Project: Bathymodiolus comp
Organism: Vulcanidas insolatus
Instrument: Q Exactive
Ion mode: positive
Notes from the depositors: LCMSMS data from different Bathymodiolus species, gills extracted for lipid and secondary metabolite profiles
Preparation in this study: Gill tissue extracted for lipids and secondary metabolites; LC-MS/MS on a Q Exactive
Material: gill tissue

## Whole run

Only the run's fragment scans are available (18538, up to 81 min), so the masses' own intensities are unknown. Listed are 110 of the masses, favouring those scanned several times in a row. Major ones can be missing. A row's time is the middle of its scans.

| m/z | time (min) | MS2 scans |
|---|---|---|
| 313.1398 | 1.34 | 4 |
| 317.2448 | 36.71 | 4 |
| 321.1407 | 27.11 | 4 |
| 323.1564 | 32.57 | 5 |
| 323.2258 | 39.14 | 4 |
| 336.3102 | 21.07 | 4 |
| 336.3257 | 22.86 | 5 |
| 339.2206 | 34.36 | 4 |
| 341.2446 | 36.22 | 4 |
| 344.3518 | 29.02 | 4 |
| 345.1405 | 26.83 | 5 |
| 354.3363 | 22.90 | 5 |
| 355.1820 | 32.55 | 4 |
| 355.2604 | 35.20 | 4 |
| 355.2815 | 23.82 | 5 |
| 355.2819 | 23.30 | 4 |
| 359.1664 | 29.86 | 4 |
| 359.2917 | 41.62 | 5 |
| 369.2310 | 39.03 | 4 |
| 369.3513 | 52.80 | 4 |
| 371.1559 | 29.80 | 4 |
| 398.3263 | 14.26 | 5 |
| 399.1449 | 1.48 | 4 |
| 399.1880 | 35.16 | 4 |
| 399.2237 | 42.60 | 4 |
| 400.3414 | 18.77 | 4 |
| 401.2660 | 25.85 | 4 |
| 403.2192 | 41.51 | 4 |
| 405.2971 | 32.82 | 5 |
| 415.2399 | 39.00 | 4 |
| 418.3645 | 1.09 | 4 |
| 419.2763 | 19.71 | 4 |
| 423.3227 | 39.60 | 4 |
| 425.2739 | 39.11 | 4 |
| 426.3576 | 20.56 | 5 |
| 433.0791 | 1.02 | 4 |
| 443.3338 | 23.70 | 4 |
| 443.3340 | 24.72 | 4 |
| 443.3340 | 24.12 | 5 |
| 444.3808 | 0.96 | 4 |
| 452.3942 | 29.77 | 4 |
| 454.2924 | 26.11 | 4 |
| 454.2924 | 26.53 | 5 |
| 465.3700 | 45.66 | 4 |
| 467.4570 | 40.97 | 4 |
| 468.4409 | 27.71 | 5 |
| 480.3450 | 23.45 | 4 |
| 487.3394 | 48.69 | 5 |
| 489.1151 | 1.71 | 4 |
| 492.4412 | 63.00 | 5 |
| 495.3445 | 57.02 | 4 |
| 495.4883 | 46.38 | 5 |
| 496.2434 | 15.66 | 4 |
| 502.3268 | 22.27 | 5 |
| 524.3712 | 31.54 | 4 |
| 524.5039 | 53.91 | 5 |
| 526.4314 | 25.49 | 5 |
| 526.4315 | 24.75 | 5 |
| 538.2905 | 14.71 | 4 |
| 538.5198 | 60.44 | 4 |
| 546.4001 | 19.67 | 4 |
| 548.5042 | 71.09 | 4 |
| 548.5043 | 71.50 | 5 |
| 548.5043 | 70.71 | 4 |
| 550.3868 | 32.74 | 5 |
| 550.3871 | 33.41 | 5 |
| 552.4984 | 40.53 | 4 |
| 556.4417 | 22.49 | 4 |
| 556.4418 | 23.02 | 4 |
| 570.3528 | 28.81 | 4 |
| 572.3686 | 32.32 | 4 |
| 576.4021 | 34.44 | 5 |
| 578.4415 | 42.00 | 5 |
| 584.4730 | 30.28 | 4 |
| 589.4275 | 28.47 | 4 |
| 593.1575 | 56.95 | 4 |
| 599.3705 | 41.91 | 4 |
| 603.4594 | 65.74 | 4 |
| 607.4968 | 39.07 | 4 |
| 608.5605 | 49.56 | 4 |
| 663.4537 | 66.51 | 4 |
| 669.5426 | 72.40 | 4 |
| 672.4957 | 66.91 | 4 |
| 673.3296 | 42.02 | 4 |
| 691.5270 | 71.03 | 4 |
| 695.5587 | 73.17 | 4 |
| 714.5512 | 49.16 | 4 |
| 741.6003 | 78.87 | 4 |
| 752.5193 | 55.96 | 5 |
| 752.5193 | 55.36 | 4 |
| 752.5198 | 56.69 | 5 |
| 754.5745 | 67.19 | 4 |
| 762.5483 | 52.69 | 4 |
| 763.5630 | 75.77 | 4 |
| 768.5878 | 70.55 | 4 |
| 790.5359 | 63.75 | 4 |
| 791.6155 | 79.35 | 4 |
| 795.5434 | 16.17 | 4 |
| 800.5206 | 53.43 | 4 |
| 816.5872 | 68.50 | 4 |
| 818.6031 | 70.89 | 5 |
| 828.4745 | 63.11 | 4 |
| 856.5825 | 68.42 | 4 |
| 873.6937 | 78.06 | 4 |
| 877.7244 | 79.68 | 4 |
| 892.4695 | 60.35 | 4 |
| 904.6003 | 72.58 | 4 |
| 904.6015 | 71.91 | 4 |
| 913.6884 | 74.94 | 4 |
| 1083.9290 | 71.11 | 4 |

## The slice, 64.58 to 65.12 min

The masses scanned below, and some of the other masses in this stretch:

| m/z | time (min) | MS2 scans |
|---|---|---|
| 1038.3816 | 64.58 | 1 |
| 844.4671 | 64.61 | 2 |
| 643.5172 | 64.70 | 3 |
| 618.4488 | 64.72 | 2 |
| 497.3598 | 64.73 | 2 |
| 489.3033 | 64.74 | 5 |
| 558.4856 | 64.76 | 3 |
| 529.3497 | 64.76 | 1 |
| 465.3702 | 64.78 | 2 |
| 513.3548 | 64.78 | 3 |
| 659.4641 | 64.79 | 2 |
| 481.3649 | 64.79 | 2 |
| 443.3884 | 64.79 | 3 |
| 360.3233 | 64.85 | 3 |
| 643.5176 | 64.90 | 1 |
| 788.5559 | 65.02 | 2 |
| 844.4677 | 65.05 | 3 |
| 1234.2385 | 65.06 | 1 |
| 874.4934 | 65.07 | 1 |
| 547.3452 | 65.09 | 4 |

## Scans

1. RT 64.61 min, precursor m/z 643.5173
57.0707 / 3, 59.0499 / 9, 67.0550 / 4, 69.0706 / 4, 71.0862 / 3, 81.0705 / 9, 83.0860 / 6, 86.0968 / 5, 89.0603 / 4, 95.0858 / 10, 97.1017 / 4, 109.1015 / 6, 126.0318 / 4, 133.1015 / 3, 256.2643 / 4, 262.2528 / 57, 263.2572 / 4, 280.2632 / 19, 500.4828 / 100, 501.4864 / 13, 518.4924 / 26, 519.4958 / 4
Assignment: Tentatively CCCCCCCCCC=CCCC=CC(O)C(COP(=O)(O)CCN)NC(=O)CCCCCCCCCCCCCCC or a related isomer (C36H71N2O5P, [M+H]+).
Peaks:
- m/z 59.0499 C3H7O+
- m/z 67.0550 C5H7+
- m/z 69.0706 C5H9+
- m/z 81.0705 C6H9+
- m/z 83.0860 C6H11+
- m/z 86.0968 C5H12N+
- m/z 95.0858 C7H11+
- m/z 109.1015 C8H13+
- m/z 256.2643 C16H34NO+
- m/z 262.2528 C18H32N+
- m/z 500.4828 C34H62NO+
Structure candidates for C36H71N2O5P [M+H]+, most likely first:
- CCCCCCCCCC=CCCC=CC(O)C(COP(=O)(O)CCN)NC(=O)CCCCCCCCCCCCCCC: 28%
- none of these: 72%

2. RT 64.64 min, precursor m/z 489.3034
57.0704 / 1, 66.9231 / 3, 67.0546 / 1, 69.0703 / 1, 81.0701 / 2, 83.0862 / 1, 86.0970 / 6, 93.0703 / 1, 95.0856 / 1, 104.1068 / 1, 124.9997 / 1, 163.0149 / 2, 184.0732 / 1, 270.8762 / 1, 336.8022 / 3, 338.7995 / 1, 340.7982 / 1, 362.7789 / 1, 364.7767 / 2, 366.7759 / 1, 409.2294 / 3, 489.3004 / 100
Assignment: By mass alone: 104.1068 C5H14NO+, 95.0856 C7H11+, 93.0703 C7H9+, 86.0970 C5H12N+, 83.0862 C6H11+, 81.0701 C6H9+, 69.0703 C5H9+, 67.0546 C5H7+, 57.0704 C4H9+.

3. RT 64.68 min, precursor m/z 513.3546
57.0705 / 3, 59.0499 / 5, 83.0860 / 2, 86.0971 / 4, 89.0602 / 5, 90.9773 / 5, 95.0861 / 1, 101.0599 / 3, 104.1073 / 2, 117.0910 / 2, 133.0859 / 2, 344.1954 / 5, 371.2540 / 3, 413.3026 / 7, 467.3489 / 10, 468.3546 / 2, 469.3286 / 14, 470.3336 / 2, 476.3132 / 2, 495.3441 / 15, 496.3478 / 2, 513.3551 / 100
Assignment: Ranked ion formulas (unconfirmed): C27H49N2O7+ 0.52. Top candidate: [M+H]+ of C27H48N2O7. Under C27H49N2O7+: fragment formulas: 495.3441 C27H47N2O6+, 469.3286 C25H45N2O6+, 467.3489 C26H47N2O5+, 413.3026 C22H41N2O5+, 117.0910 C6H13O2+, 104.1073 C5H14NO+, 101.0599 C5H9O2+, 95.0861 C7H11+, 86.0971 C5H12N+, 83.0860 C6H11+, 59.0499 C3H7O+, 57.0705 C4H9+.

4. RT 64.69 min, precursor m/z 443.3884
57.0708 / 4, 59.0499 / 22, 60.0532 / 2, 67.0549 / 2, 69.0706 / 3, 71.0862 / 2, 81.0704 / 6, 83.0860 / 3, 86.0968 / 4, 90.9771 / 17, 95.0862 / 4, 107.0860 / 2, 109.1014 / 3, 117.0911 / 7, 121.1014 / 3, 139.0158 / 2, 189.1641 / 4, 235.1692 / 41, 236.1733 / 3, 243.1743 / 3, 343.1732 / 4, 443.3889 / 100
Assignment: Ion C30H51O2+, likely [M+H]+ of C30H50O2; structure open.
Peaks:
- m/z 57.0708 C4H9+
- m/z 59.0499 C3H7O+
- m/z 67.0549 C5H7+
- m/z 69.0706 C5H9+
- m/z 71.0862 C5H11+
- m/z 81.0704 C6H9+
- m/z 83.0860 C6H11+
- m/z 95.0862 C7H11+
- m/z 107.0860 C8H11+
- m/z 109.1014 C8H13+
- m/z 117.0911 C6H13O2+
- m/z 121.1014 C9H13+
- m/z 189.1641 C14H21+
- m/z 235.1692 C15H23O2+
- m/z 243.1743 C17H23O+
- m/z 443.3889 C30H51O2+ (precursor)

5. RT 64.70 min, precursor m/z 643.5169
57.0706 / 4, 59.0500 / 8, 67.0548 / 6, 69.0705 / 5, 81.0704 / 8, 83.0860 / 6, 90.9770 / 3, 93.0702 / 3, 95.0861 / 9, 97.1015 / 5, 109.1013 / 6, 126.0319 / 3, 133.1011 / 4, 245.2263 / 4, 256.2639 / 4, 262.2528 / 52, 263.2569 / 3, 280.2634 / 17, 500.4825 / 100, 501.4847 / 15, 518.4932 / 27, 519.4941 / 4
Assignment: Ion formula C36H72N2O5P+; adduct and structure open.

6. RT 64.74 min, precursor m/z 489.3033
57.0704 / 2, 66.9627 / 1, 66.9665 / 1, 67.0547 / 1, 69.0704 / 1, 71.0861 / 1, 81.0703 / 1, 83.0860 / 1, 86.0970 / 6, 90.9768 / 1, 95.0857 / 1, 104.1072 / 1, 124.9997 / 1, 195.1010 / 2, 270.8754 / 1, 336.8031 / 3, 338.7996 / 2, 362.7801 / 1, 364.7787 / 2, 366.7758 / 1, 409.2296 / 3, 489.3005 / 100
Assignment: By mass alone: 104.1072 C5H14NO+, 95.0857 C7H11+, 86.0970 C5H12N+, 83.0860 C6H11+, 81.0703 C6H9+, 71.0861 C5H11+, 69.0704 C5H9+, 67.0547 C5H7+, 57.0704 C4H9+.

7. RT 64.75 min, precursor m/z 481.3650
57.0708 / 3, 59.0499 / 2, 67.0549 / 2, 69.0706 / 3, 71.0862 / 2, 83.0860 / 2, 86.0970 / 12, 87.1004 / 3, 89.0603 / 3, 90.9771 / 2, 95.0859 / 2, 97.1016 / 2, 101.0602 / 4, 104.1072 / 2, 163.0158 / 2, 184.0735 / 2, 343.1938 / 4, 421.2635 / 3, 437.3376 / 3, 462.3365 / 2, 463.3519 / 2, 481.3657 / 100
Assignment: By mass alone: 104.1072 C5H14NO+, 101.0602 C5H9O2+, 97.1016 C7H13+, 95.0859 C7H11+, 89.0603 C4H9O2+, 86.0970 C5H12N+, 83.0860 C6H11+, 71.0862 C5H11+, 69.0706 C5H9+, 67.0549 C5H7+.

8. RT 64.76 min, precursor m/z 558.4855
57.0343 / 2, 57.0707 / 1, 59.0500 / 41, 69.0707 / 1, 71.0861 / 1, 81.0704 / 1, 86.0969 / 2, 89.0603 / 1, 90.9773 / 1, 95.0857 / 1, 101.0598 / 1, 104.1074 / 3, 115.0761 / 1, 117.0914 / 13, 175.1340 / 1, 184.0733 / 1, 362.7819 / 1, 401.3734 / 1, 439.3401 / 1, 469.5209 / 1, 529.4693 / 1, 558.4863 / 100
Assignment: Likely the lipid Cer 34:2;O2 (C34H65NO3, [M+Na]+). Another ion of the same compound would help confirm this.
Peaks:
- m/z 59.0500 C3H7O+
- m/z 86.0969 C5H12N+
- m/z 104.1074 C5H14NO+
- m/z 117.0914 C6H13O2+
- m/z 558.4863 C34H65NNaO3+ (precursor)

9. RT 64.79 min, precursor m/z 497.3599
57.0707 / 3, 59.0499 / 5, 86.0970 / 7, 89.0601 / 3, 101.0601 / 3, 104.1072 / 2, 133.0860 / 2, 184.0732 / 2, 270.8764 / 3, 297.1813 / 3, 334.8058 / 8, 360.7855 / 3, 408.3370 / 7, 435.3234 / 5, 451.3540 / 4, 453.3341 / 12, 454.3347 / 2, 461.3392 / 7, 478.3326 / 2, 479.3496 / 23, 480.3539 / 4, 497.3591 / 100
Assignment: Precursor loses 2 H2O to 461.3392. By mass alone: 133.0860 C6H13O3+, 104.1072 C5H14NO+, 101.0601 C5H9O2+, 89.0601 C4H9O2+, 86.0970 C5H12N+, 59.0499 C3H7O+.

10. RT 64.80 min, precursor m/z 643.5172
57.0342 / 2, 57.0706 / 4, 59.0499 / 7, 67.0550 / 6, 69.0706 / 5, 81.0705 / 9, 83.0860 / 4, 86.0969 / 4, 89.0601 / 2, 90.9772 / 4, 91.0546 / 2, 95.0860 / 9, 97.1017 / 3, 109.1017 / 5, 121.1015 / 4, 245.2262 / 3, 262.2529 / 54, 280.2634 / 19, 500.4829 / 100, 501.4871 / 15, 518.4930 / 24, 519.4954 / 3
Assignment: Tentatively CCCCCCCCCC=CCCC=CC(O)C(COP(=O)(O)CCN)NC(=O)CCCCCCCCCCCCCCC or a related isomer (C36H71N2O5P, [M+H]+).
Peaks:
- m/z 57.0706 C4H9+
- m/z 59.0499 C3H7O+
- m/z 67.0550 C5H7+
- m/z 69.0706 C5H9+
- m/z 81.0705 C6H9+
- m/z 83.0860 C6H11+
- m/z 86.0969 C5H12N+
- m/z 95.0860 C7H11+
- m/z 109.1017 C8H13+
- m/z 262.2529 C18H32N+
- m/z 500.4829 C34H62NO+
Structure candidates for C36H71N2O5P [M+H]+, most likely first:
- CCCCCCCCCC=CCCC=CC(O)C(COP(=O)(O)CCN)NC(=O)CCCCCCCCCCCCCCC: 28%
- none of these: 72%

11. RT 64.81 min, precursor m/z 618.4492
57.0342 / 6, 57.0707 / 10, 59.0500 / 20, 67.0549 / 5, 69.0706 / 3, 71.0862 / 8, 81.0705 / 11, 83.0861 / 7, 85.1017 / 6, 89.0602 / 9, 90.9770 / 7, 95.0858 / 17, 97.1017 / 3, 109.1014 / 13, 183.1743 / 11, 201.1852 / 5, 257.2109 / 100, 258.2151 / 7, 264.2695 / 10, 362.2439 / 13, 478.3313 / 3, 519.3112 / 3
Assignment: Ion formula C33H65NO7P+; adduct and structure open.

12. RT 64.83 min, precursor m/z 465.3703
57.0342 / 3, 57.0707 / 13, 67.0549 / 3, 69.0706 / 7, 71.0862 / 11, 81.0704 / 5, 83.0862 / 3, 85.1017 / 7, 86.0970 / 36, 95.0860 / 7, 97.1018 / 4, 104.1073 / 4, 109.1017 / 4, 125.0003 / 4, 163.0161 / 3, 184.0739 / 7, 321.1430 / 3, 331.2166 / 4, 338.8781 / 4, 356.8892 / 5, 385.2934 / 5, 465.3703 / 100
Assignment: Elutes with scan 4, and the two masses fit one molecule, C30H50O2, as [M+H]+ there and [M+Na]+ here. Going by this scan only: By mass alone: 109.1017 C8H13+, 104.1073 C5H14NO+, 97.1018 C7H13+, 95.0860 C7H11+, 86.0970 C5H12N+, 85.1017 C6H13+, 83.0862 C6H11+, 81.0704 C6H9+, 71.0862 C5H11+, 69.0706 C5H9+, 67.0549 C5H7+, 57.0342 C3H5O+.

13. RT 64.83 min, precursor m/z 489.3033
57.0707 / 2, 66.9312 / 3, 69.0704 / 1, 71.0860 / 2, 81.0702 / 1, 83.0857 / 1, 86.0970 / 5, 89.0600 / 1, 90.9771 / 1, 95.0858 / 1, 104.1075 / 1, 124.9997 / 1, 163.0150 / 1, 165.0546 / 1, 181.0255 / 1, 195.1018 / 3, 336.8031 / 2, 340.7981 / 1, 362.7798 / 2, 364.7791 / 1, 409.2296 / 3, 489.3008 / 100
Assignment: By mass alone: 104.1075 C5H14NO+, 95.0858 C7H11+, 89.0600 C4H9O2+, 86.0970 C5H12N+, 83.0857 C6H11+, 81.0702 C6H9+, 71.0860 C5H11+, 69.0704 C5H9+.

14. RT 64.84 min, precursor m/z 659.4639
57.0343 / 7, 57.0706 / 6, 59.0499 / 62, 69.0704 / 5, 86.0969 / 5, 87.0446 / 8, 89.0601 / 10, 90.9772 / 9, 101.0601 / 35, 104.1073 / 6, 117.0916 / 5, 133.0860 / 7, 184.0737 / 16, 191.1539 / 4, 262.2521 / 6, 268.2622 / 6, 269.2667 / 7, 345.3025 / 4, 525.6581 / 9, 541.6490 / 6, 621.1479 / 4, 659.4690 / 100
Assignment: Ion C41H64NaO5+, likely [M+Na]+ of C41H64O5; structure open. A better scan would help confirm this.
Peaks:
- m/z 57.0343 C3H5O+
- m/z 57.0706 C4H9+
- m/z 59.0499 C3H7O+
- m/z 69.0704 C5H9+
- m/z 87.0446 C4H7O2+
- m/z 101.0601 C5H9O2+
- m/z 117.0916 C6H13O2+
- m/z 659.4690 C41H64NaO5+ (precursor)

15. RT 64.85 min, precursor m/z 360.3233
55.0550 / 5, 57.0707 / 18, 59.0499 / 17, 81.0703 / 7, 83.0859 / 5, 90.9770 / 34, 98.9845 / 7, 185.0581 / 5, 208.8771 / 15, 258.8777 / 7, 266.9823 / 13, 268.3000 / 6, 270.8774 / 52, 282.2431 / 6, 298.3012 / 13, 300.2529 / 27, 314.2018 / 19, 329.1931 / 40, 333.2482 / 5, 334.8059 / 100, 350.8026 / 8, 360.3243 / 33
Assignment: Best ion formula, uncertain: C22H43NNaO+. Another ion of the same compound would help confirm this.

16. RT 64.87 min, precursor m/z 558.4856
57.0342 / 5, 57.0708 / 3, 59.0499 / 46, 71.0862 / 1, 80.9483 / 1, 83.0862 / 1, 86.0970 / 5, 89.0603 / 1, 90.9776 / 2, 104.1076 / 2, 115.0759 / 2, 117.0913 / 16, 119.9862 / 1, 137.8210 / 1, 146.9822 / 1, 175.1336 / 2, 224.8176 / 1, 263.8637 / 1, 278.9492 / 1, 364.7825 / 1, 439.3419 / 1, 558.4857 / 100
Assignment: Likely the lipid Cer 34:2;O2 (C34H65NO3, [M+Na]+). Another ion of the same compound would help confirm this.
Peaks:
- m/z 57.0342 C3H5O+
- m/z 57.0708 C4H9+
- m/z 59.0499 C3H7O+
- m/z 86.0970 C5H12N+
- m/z 104.1076 C5H14NO+
- m/z 117.0913 C6H13O2+
- m/z 175.1336 C9H19O3+
- m/z 558.4857 C34H65NNaO3+ (precursor)

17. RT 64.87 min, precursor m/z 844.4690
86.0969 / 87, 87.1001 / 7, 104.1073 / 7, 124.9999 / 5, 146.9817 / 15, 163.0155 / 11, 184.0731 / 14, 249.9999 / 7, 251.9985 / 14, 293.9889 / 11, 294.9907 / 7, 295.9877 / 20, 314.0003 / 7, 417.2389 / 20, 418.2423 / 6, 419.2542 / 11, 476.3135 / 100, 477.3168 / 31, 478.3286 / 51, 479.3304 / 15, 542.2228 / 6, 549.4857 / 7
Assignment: By mass alone: 104.1073 C5H14NO+, 86.0969 C5H12N+.

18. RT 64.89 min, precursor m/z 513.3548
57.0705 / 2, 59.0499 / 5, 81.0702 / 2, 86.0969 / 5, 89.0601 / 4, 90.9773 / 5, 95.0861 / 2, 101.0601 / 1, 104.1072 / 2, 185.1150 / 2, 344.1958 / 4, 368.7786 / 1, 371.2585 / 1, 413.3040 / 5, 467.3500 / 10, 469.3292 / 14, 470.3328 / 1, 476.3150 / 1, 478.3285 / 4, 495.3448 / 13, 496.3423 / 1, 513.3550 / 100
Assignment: Precursor loses H2O to 495.3448, CH2O2 to 467.3500. By mass alone: 104.1072 C5H14NO+, 101.0601 C5H9O2+, 95.0861 C7H11+, 89.0601 C4H9O2+, 86.0969 C5H12N+, 81.0702 C6H9+, 57.0705 C4H9+. Ranked ion formulas (unconfirmed): C27H49N2O7+ 0.11.

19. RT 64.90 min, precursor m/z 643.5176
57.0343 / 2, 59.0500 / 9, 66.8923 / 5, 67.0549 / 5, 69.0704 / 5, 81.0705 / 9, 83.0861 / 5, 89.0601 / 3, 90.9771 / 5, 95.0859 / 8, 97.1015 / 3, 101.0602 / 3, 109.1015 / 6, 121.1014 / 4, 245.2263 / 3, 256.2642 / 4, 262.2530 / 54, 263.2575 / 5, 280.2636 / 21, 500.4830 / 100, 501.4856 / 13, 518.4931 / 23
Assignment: Tentatively CCCCCCCCCC=CCCC=CC(O)C(COP(=O)(O)CCN)NC(=O)CCCCCCCCCCCCCCC or a related isomer (C36H71N2O5P, [M+H]+).
Peaks:
- m/z 59.0500 C3H7O+
- m/z 67.0549 C5H7+
- m/z 69.0704 C5H9+
- m/z 81.0705 C6H9+
- m/z 83.0861 C6H11+
- m/z 95.0859 C7H11+
- m/z 109.1015 C8H13+
- m/z 256.2642 C16H34NO+
- m/z 262.2530 C18H32N+
- m/z 280.2636 C18H34NO+
- m/z 500.4830 C34H62NO+
Structure candidates for C36H71N2O5P [M+H]+, most likely first:
- CCCCCCCCCC=CCCC=CC(O)C(COP(=O)(O)CCN)NC(=O)CCCCCCCCCCCCCCC: 28%
- none of these: 72%

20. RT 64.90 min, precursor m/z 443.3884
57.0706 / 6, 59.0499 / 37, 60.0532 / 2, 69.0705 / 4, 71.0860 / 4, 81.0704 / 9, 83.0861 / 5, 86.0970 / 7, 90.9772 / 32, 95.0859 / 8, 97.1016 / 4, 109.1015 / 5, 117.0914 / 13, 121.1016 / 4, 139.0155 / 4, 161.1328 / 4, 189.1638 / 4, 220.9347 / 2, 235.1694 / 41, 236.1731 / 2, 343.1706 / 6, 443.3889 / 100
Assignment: By mass alone: 161.1328 C12H17+, 121.1016 C9H13+, 117.0914 C6H13O2+, 109.1015 C8H13+, 97.1016 C7H13+, 95.0859 C7H11+, 86.0970 C5H12N+, 83.0861 C6H11+, 81.0704 C6H9+, 71.0860 C5H11+, 69.0705 C5H9+, 57.0706 C4H9+.

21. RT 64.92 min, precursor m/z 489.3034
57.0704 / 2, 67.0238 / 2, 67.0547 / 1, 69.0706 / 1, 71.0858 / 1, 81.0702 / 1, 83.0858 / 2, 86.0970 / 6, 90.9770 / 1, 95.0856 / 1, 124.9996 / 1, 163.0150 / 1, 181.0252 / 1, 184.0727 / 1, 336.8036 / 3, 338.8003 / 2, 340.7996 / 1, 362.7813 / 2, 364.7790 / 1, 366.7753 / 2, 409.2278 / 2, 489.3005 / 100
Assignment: By mass alone: 95.0856 C7H11+, 86.0970 C5H12N+, 83.0858 C6H11+, 81.0702 C6H9+, 71.0858 C5H11+, 67.0547 C5H7+, 57.0704 C4H9+.

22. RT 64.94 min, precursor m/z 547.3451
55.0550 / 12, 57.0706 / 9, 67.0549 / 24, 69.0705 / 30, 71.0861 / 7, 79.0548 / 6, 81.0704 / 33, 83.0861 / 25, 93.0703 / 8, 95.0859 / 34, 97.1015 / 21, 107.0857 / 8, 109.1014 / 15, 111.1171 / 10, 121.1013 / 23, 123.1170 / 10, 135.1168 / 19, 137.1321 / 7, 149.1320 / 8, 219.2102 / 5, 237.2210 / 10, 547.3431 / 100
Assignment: By mass alone: 135.1168 C10H15+, 123.1170 C9H15+, 121.1013 C9H13+, 111.1171 C8H15+, 109.1014 C8H13+, 107.0857 C8H11+, 97.1015 C7H13+, 95.0859 C7H11+, 93.0703 C7H9+, 83.0861 C6H11+, 81.0704 C6H9+, 79.0548 C6H7+, 71.0861 C5H11+, 69.0705 C5H9+, 67.0549 C5H7+. Ranked ion formulas (unconfirmed): C32H51O5S+ 0.30; C26H52NaO10+ 0.14.

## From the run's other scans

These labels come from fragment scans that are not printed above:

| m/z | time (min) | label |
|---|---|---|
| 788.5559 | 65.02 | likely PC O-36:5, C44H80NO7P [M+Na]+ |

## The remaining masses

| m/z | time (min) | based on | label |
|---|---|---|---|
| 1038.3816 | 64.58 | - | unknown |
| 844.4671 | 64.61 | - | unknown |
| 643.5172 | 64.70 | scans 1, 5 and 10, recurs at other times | tentatively CCCCCCCCCC=CCCC=CC(O)C(COP(=O)(O)CCN)NC(=O)CCCCCCCCCCCCCCC or an isomer, C36H71N2O5P [M+H]+ (perhaps background, or a peak's tail) |
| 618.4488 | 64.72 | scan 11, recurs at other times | probably C33H65NO7P+ (perhaps background, or a peak's tail) |
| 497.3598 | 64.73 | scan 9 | unknown |
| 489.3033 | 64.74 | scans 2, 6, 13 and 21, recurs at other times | unknown (perhaps background, or a peak's tail) |
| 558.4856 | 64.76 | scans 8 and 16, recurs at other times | likely Cer 34:2;O2, C34H65NO3 [M+Na]+ (perhaps background, or a peak's tail) |
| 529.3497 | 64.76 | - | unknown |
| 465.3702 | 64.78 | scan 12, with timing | probably [M+Na]+ of the molecule that gives 443.3884 (C30H50O2) |
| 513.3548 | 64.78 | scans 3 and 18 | unknown |
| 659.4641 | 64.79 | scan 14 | probably C41H64O5 [M+Na]+ |
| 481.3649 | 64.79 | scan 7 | unknown |
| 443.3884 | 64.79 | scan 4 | probably C30H50O2 [M+H]+ |
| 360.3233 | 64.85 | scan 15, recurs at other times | tentatively C22H43NNaO+ (perhaps background, or a peak's tail) |
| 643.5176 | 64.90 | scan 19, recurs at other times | tentatively CCCCCCCCCC=CCCC=CC(O)C(COP(=O)(O)CCN)NC(=O)CCCCCCCCCCCCCCC or an isomer, C36H71N2O5P [M+H]+ (perhaps background, or a peak's tail) |
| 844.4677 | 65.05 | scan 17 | unknown |
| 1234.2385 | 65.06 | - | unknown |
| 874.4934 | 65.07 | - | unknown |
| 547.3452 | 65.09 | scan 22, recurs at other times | unknown (perhaps background, or a peak's tail) |

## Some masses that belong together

- At 64.79 min, 2 masses probably come from one molecule, C30H50O2: 443.3884 [M+H]+ and 465.3702 [M+Na]+.